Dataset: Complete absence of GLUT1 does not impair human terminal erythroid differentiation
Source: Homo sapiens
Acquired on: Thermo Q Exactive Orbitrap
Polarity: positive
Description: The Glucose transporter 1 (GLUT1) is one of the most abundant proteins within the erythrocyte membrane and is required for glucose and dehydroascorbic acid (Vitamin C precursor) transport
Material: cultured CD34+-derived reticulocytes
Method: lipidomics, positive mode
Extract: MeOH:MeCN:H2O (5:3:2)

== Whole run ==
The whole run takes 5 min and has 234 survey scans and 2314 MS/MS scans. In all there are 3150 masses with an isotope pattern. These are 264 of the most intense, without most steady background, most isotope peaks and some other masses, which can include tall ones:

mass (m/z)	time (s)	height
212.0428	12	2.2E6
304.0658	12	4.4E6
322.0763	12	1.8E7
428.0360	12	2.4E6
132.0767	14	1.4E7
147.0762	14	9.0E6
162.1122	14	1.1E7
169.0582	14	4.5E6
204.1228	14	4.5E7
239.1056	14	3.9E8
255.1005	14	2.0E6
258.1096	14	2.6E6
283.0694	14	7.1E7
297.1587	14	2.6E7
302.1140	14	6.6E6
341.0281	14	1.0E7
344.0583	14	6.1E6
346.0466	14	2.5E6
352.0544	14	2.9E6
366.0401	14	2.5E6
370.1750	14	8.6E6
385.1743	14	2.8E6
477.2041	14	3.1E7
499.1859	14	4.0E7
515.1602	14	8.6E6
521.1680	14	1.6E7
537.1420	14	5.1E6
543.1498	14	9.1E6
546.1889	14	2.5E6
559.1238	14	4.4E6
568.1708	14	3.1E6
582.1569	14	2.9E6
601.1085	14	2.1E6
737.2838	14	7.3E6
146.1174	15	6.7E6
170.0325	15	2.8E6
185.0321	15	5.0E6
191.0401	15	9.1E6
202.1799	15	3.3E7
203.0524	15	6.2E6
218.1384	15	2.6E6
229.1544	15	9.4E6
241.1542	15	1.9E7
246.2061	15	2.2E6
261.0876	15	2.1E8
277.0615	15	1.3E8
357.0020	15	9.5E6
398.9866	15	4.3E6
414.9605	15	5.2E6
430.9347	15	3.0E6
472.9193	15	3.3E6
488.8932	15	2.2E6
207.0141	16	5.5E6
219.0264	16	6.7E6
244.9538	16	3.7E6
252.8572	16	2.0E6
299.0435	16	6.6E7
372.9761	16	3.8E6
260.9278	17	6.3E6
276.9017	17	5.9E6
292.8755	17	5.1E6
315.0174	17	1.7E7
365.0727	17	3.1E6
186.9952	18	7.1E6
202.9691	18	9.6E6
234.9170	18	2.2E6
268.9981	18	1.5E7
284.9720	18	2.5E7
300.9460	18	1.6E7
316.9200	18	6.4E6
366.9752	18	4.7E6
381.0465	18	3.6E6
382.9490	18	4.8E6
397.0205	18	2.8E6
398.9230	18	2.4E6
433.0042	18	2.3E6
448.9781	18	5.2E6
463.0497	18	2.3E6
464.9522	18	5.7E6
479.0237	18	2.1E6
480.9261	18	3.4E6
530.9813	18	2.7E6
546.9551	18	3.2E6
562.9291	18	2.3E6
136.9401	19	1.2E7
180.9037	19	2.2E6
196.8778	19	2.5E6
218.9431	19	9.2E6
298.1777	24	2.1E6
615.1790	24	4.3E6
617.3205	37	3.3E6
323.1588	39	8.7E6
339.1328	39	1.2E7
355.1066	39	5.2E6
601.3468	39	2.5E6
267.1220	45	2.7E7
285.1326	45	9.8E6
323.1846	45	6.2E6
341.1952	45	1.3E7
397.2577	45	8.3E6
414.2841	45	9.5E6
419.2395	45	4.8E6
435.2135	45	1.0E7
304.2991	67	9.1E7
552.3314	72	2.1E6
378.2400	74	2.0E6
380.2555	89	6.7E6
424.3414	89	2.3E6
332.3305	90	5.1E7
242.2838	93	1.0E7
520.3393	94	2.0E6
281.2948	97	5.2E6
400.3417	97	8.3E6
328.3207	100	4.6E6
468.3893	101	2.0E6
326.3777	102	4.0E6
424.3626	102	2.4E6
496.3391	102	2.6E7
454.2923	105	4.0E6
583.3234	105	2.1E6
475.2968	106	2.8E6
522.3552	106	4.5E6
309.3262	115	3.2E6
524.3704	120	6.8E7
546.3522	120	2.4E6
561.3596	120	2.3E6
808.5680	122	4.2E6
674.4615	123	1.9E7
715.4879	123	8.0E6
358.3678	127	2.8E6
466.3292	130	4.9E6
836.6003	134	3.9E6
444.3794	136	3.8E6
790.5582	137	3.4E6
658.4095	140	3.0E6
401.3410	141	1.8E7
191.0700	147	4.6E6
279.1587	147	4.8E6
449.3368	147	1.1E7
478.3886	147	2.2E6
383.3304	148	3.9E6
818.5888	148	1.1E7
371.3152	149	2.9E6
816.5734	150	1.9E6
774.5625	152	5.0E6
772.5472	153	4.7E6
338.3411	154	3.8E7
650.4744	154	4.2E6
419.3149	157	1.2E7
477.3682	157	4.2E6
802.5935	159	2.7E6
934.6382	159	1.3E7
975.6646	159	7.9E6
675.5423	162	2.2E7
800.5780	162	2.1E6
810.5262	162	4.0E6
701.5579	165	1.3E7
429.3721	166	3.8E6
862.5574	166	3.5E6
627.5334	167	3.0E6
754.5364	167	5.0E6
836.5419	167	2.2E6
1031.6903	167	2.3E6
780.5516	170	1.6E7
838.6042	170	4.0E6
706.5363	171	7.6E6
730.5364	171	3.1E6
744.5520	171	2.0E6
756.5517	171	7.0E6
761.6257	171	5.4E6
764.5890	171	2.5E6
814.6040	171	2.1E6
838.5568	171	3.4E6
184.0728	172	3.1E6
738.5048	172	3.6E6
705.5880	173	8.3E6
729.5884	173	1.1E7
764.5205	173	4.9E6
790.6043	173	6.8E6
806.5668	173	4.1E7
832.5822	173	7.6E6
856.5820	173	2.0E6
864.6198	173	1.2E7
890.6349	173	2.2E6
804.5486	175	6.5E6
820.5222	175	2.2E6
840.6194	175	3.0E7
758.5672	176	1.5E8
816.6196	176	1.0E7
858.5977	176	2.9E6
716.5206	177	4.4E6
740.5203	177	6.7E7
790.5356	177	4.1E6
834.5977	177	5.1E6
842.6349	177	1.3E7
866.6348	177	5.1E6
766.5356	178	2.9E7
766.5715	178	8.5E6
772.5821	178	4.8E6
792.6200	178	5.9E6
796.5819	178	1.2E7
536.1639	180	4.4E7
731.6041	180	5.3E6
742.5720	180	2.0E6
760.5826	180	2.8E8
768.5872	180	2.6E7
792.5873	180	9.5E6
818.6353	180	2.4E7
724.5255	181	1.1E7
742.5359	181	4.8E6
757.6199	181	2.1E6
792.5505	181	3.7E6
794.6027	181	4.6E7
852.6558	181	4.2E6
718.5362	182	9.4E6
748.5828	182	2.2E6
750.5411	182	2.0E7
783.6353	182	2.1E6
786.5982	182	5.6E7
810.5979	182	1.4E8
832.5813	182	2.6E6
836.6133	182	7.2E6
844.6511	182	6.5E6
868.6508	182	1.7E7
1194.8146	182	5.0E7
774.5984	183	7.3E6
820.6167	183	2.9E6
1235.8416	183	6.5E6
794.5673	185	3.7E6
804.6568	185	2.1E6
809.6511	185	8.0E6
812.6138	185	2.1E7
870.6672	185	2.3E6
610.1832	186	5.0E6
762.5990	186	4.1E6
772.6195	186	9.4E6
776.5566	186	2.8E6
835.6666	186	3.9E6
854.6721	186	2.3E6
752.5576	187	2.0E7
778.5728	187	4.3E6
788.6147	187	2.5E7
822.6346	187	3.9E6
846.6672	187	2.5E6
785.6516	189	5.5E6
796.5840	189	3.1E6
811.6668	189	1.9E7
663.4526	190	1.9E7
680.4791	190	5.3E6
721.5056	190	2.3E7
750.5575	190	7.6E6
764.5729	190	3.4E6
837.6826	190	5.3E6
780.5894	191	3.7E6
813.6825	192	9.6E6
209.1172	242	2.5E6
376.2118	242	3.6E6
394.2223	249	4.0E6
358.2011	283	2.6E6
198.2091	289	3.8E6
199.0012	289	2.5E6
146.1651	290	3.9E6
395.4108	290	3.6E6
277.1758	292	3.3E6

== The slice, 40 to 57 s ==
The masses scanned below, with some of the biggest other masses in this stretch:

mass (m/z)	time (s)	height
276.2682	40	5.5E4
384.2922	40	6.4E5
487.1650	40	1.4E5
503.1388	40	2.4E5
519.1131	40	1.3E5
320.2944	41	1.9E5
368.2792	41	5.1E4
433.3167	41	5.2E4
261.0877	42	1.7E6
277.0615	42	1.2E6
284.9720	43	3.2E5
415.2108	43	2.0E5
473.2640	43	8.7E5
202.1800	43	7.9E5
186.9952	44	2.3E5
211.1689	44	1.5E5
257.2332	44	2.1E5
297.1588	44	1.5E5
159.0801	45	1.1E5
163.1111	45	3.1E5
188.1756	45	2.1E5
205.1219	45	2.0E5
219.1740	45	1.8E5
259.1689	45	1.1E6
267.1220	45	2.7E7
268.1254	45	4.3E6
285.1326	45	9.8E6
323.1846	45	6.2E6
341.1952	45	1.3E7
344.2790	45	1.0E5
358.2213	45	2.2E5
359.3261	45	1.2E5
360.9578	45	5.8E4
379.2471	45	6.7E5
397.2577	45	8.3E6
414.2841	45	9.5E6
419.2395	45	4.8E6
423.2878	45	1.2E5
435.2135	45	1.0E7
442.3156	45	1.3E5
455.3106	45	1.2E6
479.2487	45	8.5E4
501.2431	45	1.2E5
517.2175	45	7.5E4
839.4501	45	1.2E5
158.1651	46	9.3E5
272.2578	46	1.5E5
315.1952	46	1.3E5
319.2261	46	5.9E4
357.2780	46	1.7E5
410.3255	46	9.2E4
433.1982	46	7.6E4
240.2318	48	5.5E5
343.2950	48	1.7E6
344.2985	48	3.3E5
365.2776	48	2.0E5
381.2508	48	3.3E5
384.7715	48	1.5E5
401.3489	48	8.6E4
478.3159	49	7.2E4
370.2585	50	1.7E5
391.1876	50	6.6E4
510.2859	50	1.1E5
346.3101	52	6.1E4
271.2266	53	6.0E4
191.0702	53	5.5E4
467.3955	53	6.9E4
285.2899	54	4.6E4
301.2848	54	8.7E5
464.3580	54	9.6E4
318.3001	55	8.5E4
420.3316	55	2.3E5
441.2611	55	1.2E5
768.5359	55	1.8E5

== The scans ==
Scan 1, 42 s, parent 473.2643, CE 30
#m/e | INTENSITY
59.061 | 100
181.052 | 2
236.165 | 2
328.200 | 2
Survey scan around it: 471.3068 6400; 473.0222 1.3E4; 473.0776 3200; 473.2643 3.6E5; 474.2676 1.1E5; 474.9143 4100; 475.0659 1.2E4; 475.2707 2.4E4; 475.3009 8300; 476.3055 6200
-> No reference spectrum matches. Ranked ion formulas (unconfirmed): C26H37N2O6+, score 0.34. Fragments with one fitting formula: 59.061 C2H7N2+.

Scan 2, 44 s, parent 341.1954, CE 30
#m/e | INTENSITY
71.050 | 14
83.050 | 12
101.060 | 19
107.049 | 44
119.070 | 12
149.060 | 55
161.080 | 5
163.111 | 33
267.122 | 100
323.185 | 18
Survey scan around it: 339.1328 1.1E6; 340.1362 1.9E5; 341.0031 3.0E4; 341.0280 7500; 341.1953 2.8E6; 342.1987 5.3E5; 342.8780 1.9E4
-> Ion C18H29O6+, likely [M+H]+ of C18H28O6; structure open.
Assigned peaks: 71.050 = C4H7O+; 83.050 = C5H7O+; 101.060 = C5H9O2+; 107.049 = C7H7O+; 119.070 = C5H11O3+; 149.060 = C9H9O2+; 161.080 = C7H13O4+; 163.111 = C11H15O+; 323.185 = C18H27O5+ loss of H2O
Possible structures for C18H28O6 [M+H]+ (probability): 0.21 CC(C)(C)c1cc(CCC(=O)OCC(CO)(CO)CO)ccc1O (in silico); 0.79 something else

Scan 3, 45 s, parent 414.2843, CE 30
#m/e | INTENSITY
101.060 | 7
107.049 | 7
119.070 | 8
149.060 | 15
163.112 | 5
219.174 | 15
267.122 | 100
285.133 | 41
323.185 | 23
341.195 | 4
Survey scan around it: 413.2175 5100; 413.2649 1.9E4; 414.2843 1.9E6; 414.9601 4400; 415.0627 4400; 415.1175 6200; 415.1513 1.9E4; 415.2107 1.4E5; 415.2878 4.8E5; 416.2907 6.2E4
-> Ion formula C22H40NO6+; adduct and structure open. Much of the strong signal is not assigned to this ion.

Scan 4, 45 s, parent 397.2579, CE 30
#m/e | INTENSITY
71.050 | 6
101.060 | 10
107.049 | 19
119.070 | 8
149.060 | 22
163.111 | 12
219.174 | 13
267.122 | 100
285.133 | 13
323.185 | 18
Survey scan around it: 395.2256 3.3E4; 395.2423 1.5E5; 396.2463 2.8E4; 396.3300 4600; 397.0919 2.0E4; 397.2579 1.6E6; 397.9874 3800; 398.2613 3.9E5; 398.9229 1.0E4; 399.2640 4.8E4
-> Comes out with scan 3, and together they fit one molecule, C22H36O6, as [M+NH4]+ there and [M+H]+ here. The ion is then C22H37O6+.

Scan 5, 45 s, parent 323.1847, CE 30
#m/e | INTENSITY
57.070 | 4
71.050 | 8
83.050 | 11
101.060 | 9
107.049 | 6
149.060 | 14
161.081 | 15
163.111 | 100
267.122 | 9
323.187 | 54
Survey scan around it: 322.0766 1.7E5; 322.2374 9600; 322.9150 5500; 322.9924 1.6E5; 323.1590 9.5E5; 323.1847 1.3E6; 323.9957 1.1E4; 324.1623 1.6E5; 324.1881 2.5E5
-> Comes out with scan 2, and the two masses fit one molecule, C18H28O6, as [M+H]+ there and [M+H-H2O]+ here. That would make the ion C18H27O5+.
Assigned peaks: 71.050 = C4H7O+; 83.050 = C5H7O+; 101.060 = C5H9O2+; 107.049 = C7H7O+; 149.060 = C9H9O2+; 161.081 = C7H13O4+; 163.111 = C11H15O+; 323.187 = precursor

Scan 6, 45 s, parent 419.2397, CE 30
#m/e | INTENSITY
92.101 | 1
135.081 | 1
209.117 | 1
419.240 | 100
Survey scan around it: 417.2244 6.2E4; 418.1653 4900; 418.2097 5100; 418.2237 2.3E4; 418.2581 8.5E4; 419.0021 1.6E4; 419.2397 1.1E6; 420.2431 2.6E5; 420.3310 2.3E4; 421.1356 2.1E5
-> Elutes with scan 3, and together they fit one molecule, C22H36O6, as [M+NH4]+ there and [M+Na]+ here. [M+Na]+ of C22H36O6, probably CC(C)(C)c1cc(CCC(=O)OCC(CO)(CO)CO)cc(C(C)(C)C)c1O. Another ion of the same compound would help confirm this.
Assigned peaks: 135.081 = C9H11O+; 209.117 = C12H17O3+; 419.240 = precursor

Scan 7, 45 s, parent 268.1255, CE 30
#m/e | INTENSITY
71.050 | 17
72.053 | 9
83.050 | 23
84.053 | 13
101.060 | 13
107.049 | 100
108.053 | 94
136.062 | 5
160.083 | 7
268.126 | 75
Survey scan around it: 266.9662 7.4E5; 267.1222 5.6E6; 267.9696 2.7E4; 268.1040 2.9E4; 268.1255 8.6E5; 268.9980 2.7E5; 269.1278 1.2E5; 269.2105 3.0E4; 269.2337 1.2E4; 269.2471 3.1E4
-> Ion formula C14H19O5+; adduct and structure open. What was isolated is the M+1 isotope of that ion.

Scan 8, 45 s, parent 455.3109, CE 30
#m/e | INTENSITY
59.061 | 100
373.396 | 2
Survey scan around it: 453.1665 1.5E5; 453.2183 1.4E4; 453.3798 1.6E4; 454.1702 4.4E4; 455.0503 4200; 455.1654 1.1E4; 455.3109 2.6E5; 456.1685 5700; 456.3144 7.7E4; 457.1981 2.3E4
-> Ion formula C24H43N2O6+; adduct and structure open. Another ion of the same compound would help confirm this.
Assigned peaks: 59.061 = C2H7N2+

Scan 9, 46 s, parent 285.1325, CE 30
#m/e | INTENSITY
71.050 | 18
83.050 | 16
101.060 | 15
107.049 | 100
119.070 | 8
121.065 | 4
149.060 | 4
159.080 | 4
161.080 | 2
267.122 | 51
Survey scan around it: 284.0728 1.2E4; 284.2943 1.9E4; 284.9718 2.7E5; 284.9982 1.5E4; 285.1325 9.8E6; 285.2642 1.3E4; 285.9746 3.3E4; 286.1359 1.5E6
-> Ion C14H21O6+, likely [M+H]+ of C14H20O6; structure open.
Assigned peaks: 71.050 = C4H7O+; 83.050 = C5H7O+; 101.060 = C5H9O2+; 107.049 = C7H7O+; 119.070 = C5H11O3+
Possible structures for C14H20O6 [M+H]+ (probability): 0.18 O=C(CCc1ccc(O)cc1)OCC(CO)(CO)CO (in silico); 0.82 something else

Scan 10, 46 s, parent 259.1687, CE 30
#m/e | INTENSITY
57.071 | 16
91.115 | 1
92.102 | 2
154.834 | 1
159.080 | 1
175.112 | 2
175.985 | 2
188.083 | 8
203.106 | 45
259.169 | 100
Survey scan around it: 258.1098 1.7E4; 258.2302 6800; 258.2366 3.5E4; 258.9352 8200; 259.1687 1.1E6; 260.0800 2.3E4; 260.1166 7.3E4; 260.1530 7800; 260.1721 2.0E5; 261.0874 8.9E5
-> Ion formula C17H23O2+; adduct and structure open.
Assigned peaks: 57.071 = C4H9+; 175.112 = C12H15O+ loss of C5H8O; 203.106 = C13H15O2+ loss of C4H8; 259.169 = precursor

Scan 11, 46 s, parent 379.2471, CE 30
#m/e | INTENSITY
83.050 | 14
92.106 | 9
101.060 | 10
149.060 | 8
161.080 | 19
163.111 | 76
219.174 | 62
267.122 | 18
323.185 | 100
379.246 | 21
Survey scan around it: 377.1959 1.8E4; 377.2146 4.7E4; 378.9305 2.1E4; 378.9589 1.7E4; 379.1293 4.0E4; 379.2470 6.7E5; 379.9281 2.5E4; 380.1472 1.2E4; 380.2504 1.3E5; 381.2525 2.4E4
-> Tentative composition C22H35O5+.
Assigned peaks: 83.050 = C5H7O+; 101.060 = C5H9O2+; 149.060 = C9H9O2+; 161.080 = C7H13O4+; 163.111 = C11H15O+; 219.174 = C15H23O+; 323.185 = C18H27O5+ loss of C4H8; 379.246 = precursor

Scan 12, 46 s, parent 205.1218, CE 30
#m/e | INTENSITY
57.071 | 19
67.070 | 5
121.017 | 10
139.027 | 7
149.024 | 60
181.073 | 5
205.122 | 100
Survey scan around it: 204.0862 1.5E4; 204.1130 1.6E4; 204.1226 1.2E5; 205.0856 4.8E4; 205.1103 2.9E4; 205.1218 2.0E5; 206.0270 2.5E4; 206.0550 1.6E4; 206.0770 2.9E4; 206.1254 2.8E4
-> Tentative composition C13H17O2+. Another ion of the same compound would help confirm this.

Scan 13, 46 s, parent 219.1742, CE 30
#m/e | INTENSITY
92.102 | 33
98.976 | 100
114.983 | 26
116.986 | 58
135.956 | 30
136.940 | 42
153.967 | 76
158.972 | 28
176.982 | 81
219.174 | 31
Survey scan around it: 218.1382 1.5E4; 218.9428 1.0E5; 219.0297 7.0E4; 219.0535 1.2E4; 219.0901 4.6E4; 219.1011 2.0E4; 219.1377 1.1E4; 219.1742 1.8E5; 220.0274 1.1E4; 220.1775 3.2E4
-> Elutes with scan 3, which has this ion among its fragments, so it may be a piece formed before the scan. Going by this scan only: Ion formula C15H23O+; adduct and structure open. May be an in-source fragment. Much of the strong signal is not assigned to this ion. The spectrum may be mixed.

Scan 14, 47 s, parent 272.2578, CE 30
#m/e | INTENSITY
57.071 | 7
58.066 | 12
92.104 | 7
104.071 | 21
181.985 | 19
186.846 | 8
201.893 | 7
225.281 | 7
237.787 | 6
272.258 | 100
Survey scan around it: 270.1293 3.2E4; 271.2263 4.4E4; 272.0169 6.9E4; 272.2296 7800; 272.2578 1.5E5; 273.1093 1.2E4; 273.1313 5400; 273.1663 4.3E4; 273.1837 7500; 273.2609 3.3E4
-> Ion C16H34NO2+, likely [M+H]+ of C16H33NO2; structure open.

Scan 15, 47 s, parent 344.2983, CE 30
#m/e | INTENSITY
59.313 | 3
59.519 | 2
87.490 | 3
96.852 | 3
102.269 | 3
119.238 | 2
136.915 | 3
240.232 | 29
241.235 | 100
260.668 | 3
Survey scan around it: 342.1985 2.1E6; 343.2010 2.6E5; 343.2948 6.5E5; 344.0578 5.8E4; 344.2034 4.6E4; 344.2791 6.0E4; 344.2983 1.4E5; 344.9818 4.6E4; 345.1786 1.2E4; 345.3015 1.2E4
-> Ion formula C19H39N2O3+; adduct and structure open. What was isolated is the M+1 isotope of that ion. The spectrum may be mixed.

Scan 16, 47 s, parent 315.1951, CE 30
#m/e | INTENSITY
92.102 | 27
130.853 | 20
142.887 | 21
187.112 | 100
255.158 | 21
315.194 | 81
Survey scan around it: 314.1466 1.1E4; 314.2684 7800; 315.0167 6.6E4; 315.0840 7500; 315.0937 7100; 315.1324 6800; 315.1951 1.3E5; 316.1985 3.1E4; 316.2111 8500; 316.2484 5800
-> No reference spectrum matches. Ranked ion formulas (unconfirmed): C20H27O3+, score 0.32.

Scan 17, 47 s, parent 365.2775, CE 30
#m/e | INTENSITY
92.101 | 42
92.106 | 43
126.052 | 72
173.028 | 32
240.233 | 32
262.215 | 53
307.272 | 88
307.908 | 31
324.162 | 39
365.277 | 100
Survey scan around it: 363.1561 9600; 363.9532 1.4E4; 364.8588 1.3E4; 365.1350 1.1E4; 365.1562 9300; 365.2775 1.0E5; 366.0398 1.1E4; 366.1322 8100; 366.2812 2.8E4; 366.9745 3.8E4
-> [M+Na]+ of C19H38N2O3; a weak lead is Lauramidopropyl betaine, CCCCCCCCCCCC(=O)NCCC[N+](C)(C)CC(=O)[O-] or something close to it. Another ion of the same compound would help confirm this.
Assigned peaks: 126.052 = C4H9NNaO2+; 240.233 = C15H30NO+; 262.215 = C15H29NNaO+; 307.272 = C17H36N2NaO+ loss of C2H2O2; 365.277 = precursor

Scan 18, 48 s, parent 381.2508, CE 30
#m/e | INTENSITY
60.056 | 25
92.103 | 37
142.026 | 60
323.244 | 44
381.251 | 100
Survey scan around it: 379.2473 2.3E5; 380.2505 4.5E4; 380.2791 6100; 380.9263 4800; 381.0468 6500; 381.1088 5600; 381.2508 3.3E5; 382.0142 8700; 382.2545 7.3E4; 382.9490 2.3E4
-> Comes out with scan 17, and the two masses fit one molecule, C19H38N2O3, as [M+Na]+ there and [M+K]+ here. That would make the ion C19H38KN2O3+.

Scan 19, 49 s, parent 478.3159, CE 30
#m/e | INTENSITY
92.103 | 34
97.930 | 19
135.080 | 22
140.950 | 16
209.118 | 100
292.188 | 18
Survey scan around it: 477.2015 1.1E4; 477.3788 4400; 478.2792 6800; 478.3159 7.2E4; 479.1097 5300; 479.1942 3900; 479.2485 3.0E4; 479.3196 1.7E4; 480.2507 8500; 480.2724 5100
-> Tentative composition C27H44NO6+. This scan alone may not settle the call.
Assigned peaks: 209.118 = C12H17O3+

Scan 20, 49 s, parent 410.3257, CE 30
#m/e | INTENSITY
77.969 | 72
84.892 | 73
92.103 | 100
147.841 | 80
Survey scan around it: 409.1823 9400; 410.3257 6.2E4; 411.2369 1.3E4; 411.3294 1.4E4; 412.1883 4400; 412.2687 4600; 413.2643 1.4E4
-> Tentative composition C24H44NO4+. Much of the strong signal is not assigned to this ion.

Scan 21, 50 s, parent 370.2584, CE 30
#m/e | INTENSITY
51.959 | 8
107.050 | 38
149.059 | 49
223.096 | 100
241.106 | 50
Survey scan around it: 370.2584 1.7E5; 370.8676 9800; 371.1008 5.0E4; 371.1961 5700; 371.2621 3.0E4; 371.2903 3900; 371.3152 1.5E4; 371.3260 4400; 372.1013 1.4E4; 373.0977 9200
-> Tentative composition C20H36NO5+. This scan alone may not settle the call.

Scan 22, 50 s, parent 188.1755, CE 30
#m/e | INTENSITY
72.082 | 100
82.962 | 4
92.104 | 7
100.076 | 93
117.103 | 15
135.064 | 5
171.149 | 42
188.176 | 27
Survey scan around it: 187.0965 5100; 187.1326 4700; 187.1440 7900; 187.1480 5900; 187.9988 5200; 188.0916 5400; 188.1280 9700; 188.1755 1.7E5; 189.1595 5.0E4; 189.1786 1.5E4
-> Tentatively N1-Acetylspermidine, CC(=O)NCCCNCCCCN (C9H21N3O, [M+H]+).
Assigned peaks: 72.082 = C4H10N+; 100.076 = C5H10NO+ loss of C4H12N2; 117.103 = C5H13N2O+ loss of C4H9N; 171.149 = C9H19N2O+ loss of NH3; 188.176 = precursor
Possible structures for C9H21N3O [M+H]+ (probability): 0.51 N1-Acetylspermidine, CC(=O)NCCCNCCCCN; 0.06 N8-Acetylspermidine, CC(=O)NCCCCNCCCN; 0.43 something else

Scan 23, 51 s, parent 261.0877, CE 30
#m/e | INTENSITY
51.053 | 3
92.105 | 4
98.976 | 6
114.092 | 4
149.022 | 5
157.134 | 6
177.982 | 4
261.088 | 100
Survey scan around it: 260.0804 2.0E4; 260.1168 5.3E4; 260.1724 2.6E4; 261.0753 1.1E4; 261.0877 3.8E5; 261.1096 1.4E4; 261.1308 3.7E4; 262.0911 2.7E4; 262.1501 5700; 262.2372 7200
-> Tentatively 4-(2-Hydroxyethyl)-1-piperazineethanesulfonic acid, O=S(=O)(O)CCN1CCN(CCO)CC1 (C8H18N2O4S, [M+Na]+).
Assigned peaks: 98.976 = H3O4S+; 114.092 = C6H12NO+; 157.134 = C8H17N2O+; 261.088 = precursor
Possible structures for C8H18N2O4S [M+Na]+ (probability): 0.61 4-(2-Hydroxyethyl)-1-piperazineethanesulfonic acid, O=S(=O)(O)CCN1CCN(CCO)CC1; 0.39 something else

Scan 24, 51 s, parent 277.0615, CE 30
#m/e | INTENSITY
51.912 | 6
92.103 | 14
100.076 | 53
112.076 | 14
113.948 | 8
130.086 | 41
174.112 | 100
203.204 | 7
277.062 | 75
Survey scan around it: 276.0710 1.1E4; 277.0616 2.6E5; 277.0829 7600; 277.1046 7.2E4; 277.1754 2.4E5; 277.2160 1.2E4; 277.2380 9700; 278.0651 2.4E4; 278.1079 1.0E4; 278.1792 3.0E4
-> [M+K]+ of C8H18N2O4S, probably 4-(2-Hydroxyethyl)-1-piperazineethanesulfonic acid, O=S(=O)(O)CCN1CCN(CCO)CC1. Another ion of the same compound would help confirm this. The spectrum may be mixed.
Assigned peaks: 100.076 = C5H10NO+; 112.076 = C6H10NO+; 130.086 = C6H12NO2+; 174.112 = C8H16NO3+; 277.062 = precursor

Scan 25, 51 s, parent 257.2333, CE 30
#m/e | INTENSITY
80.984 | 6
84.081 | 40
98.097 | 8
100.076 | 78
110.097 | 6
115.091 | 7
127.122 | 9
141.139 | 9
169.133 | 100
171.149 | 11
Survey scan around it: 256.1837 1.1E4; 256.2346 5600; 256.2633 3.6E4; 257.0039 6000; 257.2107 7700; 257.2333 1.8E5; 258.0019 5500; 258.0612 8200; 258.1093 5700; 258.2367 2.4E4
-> Ion C13H29N4O+, likely [M+H]+ of C13H28N4O; structure open.
Assigned peaks: 84.081 = C5H10N+; 98.097 = C6H12N+; 100.076 = C5H10NO+; 110.097 = C7H12N+; 127.122 = C7H15N2+; 141.139 = C8H17N2+; 169.133 = C9H17N2O+ loss of C4H12N2

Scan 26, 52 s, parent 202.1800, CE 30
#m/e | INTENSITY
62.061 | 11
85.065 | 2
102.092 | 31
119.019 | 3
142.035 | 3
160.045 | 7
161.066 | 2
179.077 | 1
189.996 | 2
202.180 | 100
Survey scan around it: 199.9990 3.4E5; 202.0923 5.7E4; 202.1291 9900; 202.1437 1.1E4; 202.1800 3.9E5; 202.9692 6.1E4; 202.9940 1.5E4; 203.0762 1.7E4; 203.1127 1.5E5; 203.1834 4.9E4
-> Tentatively 4-Hydroxy-1-(2-hydroxyethyl)-2,2,6,6-tetramethylpiperidine, CC1(C)CC(O)CC(C)(C)N1CCO (C11H23NO2, [M+H]+). This scan alone may not settle the call.
Assigned peaks: 62.061 = C2H8NO+; 85.065 = C5H9O+; 102.092 = C5H12NO+; 202.180 = precursor
Possible structures for C11H23NO2 [M+H]+ (probability): 0.67 4-Hydroxy-1-(2-hydroxyethyl)-2,2,6,6-tetramethylpiperidine, CC1(C)CC(O)CC(C)(C)N1CCO; 0.33 something else

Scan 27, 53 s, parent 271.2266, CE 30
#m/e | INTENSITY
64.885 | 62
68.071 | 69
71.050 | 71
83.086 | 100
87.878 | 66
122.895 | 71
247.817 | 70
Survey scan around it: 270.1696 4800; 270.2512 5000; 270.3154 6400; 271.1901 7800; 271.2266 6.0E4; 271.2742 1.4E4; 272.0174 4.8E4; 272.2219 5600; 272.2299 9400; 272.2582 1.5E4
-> Tentative composition C16H31O3+. Much of the strong signal is not assigned to this ion.

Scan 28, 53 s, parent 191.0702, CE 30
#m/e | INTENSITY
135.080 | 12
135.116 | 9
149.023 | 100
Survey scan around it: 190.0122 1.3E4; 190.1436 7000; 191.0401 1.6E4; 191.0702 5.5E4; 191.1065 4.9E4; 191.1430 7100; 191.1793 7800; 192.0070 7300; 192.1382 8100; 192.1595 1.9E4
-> Tentative composition C11H11O3+. The spectrum may be mixed.
Assigned peaks: 135.080 = C9H11O+ loss of C2O2; 149.023 = C8H5O3+ loss of C3H6
Possible structures for C11H12O4 [M+H-H2O]+ (probability): 0.26 2-propoxycarbonylbenzoic acid, CCCOC(=O)c1ccccc1C(=O)O; 0.74 something else

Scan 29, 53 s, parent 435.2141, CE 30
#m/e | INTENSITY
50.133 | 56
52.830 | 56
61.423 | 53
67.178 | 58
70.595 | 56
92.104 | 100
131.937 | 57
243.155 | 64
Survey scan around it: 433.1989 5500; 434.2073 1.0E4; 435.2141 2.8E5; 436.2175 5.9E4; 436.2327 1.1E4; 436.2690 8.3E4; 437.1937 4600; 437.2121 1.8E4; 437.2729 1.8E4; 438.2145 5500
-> Appears at about the same time as scan 6, and the two masses fit one molecule, C22H36O6, as [M+Na]+ there and [M+K]+ here. The ion is then C22H36KO6+.

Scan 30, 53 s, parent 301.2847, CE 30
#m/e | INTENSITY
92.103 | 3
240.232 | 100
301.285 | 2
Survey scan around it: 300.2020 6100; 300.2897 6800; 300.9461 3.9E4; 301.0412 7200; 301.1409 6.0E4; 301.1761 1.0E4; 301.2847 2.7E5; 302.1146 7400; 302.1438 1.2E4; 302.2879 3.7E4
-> [M+H]+ of C17H36N2O2; a weak lead is lauramidopropyl dimethylamine oxide, CCCCCCCCCCCC(=O)NCCC[N+](C)(C)[O-] or something close to it.
Assigned peaks: 240.232 = C15H30NO+ loss of C2H7NO; 301.285 = precursor

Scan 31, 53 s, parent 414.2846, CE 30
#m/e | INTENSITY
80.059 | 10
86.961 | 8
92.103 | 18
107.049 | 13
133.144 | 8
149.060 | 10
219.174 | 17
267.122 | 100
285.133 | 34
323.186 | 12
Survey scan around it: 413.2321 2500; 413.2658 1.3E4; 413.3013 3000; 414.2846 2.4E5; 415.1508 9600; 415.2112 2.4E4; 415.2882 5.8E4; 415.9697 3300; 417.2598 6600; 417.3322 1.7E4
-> Comes out with scan 6, and together they fit one molecule, C22H36O6, as [M+Na]+ there and [M+NH4]+ here. That would make the ion C22H40NO6+.

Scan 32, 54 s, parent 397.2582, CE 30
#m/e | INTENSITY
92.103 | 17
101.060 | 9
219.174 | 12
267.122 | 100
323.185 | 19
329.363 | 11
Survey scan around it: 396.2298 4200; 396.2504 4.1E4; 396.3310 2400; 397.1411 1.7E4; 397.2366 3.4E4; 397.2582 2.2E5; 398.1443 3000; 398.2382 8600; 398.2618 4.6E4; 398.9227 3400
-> Elutes with scan 6, and together they fit one molecule, C22H36O6, as [M+Na]+ there and [M+H]+ here. The ion is then C22H37O6+.

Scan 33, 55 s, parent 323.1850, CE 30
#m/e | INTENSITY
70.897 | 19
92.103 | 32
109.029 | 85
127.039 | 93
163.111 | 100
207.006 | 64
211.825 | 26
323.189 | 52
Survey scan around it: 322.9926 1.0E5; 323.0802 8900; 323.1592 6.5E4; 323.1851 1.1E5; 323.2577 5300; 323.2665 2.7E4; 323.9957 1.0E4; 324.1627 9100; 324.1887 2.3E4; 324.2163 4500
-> Appears at about the same time as scan 2, and the two masses fit one molecule, C18H28O6, as [M+H]+ there and [M+H-H2O]+ here. Going by this scan only: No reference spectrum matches. Ranked ion formulas (unconfirmed): C18H27O5+, score 0.64. The first would be C18H26O5 as [M+H]+. Assuming C18H27O5+: fragment formulas: 163.111 C11H15O+, 127.039 C6H7O3+, 109.029 C6H5O2+. The spectrum may be mixed.

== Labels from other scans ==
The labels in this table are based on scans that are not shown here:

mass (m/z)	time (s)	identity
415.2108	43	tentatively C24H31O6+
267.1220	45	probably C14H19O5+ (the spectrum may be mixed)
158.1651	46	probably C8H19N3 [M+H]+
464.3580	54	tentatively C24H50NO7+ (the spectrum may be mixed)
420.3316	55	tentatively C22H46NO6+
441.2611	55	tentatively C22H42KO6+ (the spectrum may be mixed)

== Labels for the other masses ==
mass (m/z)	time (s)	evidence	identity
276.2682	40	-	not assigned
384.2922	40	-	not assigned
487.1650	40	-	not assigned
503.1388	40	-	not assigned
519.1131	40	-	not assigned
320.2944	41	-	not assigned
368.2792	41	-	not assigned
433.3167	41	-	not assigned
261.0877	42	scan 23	tentatively 4-(2-Hydroxyethyl)-1-piperazineethanesulfonic acid, C8H18N2O4S [M+Na]+, usually a lab contaminant
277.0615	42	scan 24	likely 4-(2-Hydroxyethyl)-1-piperazineethanesulfonic acid, C8H18N2O4S [M+K]+ (the spectrum may be mixed), usually a lab contaminant
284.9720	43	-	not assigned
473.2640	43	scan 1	not assigned
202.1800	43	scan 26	tentatively 4-Hydroxy-1-(2-hydroxyethyl)-2,2,6,6-tetramethylpiperidine, C11H23NO2 [M+H]+, usually a lab contaminant
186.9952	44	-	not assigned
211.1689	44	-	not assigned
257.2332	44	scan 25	probably C13H28N4O [M+H]+
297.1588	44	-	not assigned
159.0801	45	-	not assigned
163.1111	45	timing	probably an in-source fragment of the molecule that gives 341.1952 (C18H28O6)
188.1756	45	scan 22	tentatively N1-Acetylspermidine, C9H21N3O [M+H]+
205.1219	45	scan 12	tentatively C13H17O2+
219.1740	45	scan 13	probably C15H23O+ (the spectrum may be mixed)
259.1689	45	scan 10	C17H23O2+
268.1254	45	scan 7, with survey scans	probably an isotope peak of 267.1220
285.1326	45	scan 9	probably C14H20O6 [M+H]+
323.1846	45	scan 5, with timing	probably [M+H-H2O]+ of the molecule that gives 341.1952 (C18H28O6)
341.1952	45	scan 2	probably C18H28O6 [M+H]+
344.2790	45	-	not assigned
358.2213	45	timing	probably [M+NH4]+ of the molecule that gives 341.1952 (C18H28O6)
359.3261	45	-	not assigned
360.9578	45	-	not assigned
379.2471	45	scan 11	tentatively C22H35O5+
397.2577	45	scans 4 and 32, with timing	probably [M+H]+ of the molecule that gives 419.2395 (C22H36O6), usually a lab contaminant
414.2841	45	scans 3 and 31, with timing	probably [M+NH4]+ of the molecule that gives 419.2395 (C22H36O6), usually a lab contaminant
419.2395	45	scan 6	likely CC(C)(C)c1cc(CCC(=O)OCC(CO)(CO)CO)cc(C(C)(C)C)c1O, C22H36O6 [M+Na]+, usually a lab contaminant
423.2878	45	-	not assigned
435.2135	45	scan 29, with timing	probably [M+K]+ of the molecule that gives 419.2395 (C22H36O6), usually a lab contaminant
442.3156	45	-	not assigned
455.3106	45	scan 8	probably C24H43N2O6+
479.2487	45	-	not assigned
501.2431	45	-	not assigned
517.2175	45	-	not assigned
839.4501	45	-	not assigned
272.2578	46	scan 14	probably C16H33NO2 [M+H]+
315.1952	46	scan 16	not assigned
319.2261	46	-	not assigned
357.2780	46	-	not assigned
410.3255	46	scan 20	tentatively C24H44NO4+ (the spectrum may be mixed)
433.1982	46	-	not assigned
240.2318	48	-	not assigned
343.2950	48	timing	probably [M+H]+ of the molecule that gives 365.2776 (tentatively Lauramidopropyl betaine or an isomer), usually a lab contaminant
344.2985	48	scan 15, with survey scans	probably an isotope peak of 343.2950
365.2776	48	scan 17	tentatively Lauramidopropyl betaine or an isomer, C19H38N2O3 [M+Na]+, usually a lab contaminant
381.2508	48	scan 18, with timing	probably [M+K]+ of the molecule that gives 365.2776 (tentatively Lauramidopropyl betaine or an isomer), usually a lab contaminant
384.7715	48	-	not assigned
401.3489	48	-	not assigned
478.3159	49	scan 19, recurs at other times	tentatively C27H44NO6+ (perhaps background, or a peak's tail)
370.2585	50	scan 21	tentatively C20H36NO5+
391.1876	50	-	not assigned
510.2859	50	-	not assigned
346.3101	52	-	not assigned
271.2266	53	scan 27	tentatively C16H31O3+ (the spectrum may be mixed)
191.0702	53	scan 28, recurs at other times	tentatively C11H11O3+ (the spectrum may be mixed) (perhaps background, or a peak's tail)
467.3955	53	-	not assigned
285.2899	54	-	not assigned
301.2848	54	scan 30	tentatively lauramidopropyl dimethylamine oxide or an isomer, C17H36N2O2 [M+H]+, usually a lab contaminant
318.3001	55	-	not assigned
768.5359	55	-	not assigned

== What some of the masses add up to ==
- At 45 s, 4 masses probably come from one molecule, likely CC(C)(C)c1cc(CCC(=O)OCC(CO)(CO)CO)cc(C(C)(C)C)c1O (C22H36O6), usually a lab contaminant: 419.2395 [M+Na]+, 397.2577 [M+H]+, 414.2841 [M+NH4]+ and 435.2135 [M+K]+.
- At 45 s, 4 masses probably come from one molecule, C18H28O6: 341.1952 [M+H]+, 358.2213 [M+NH4]+, 323.1846 [M+H-H2O]+ and 163.1111 fragment.
- At 48 s, 3 masses probably come from one molecule, tentatively Lauramidopropyl betaine or an isomer (C19H38N2O3), usually a lab contaminant: 365.2776 [M+Na]+, 343.2950 [M+H]+ and 381.2508 [M+K]+.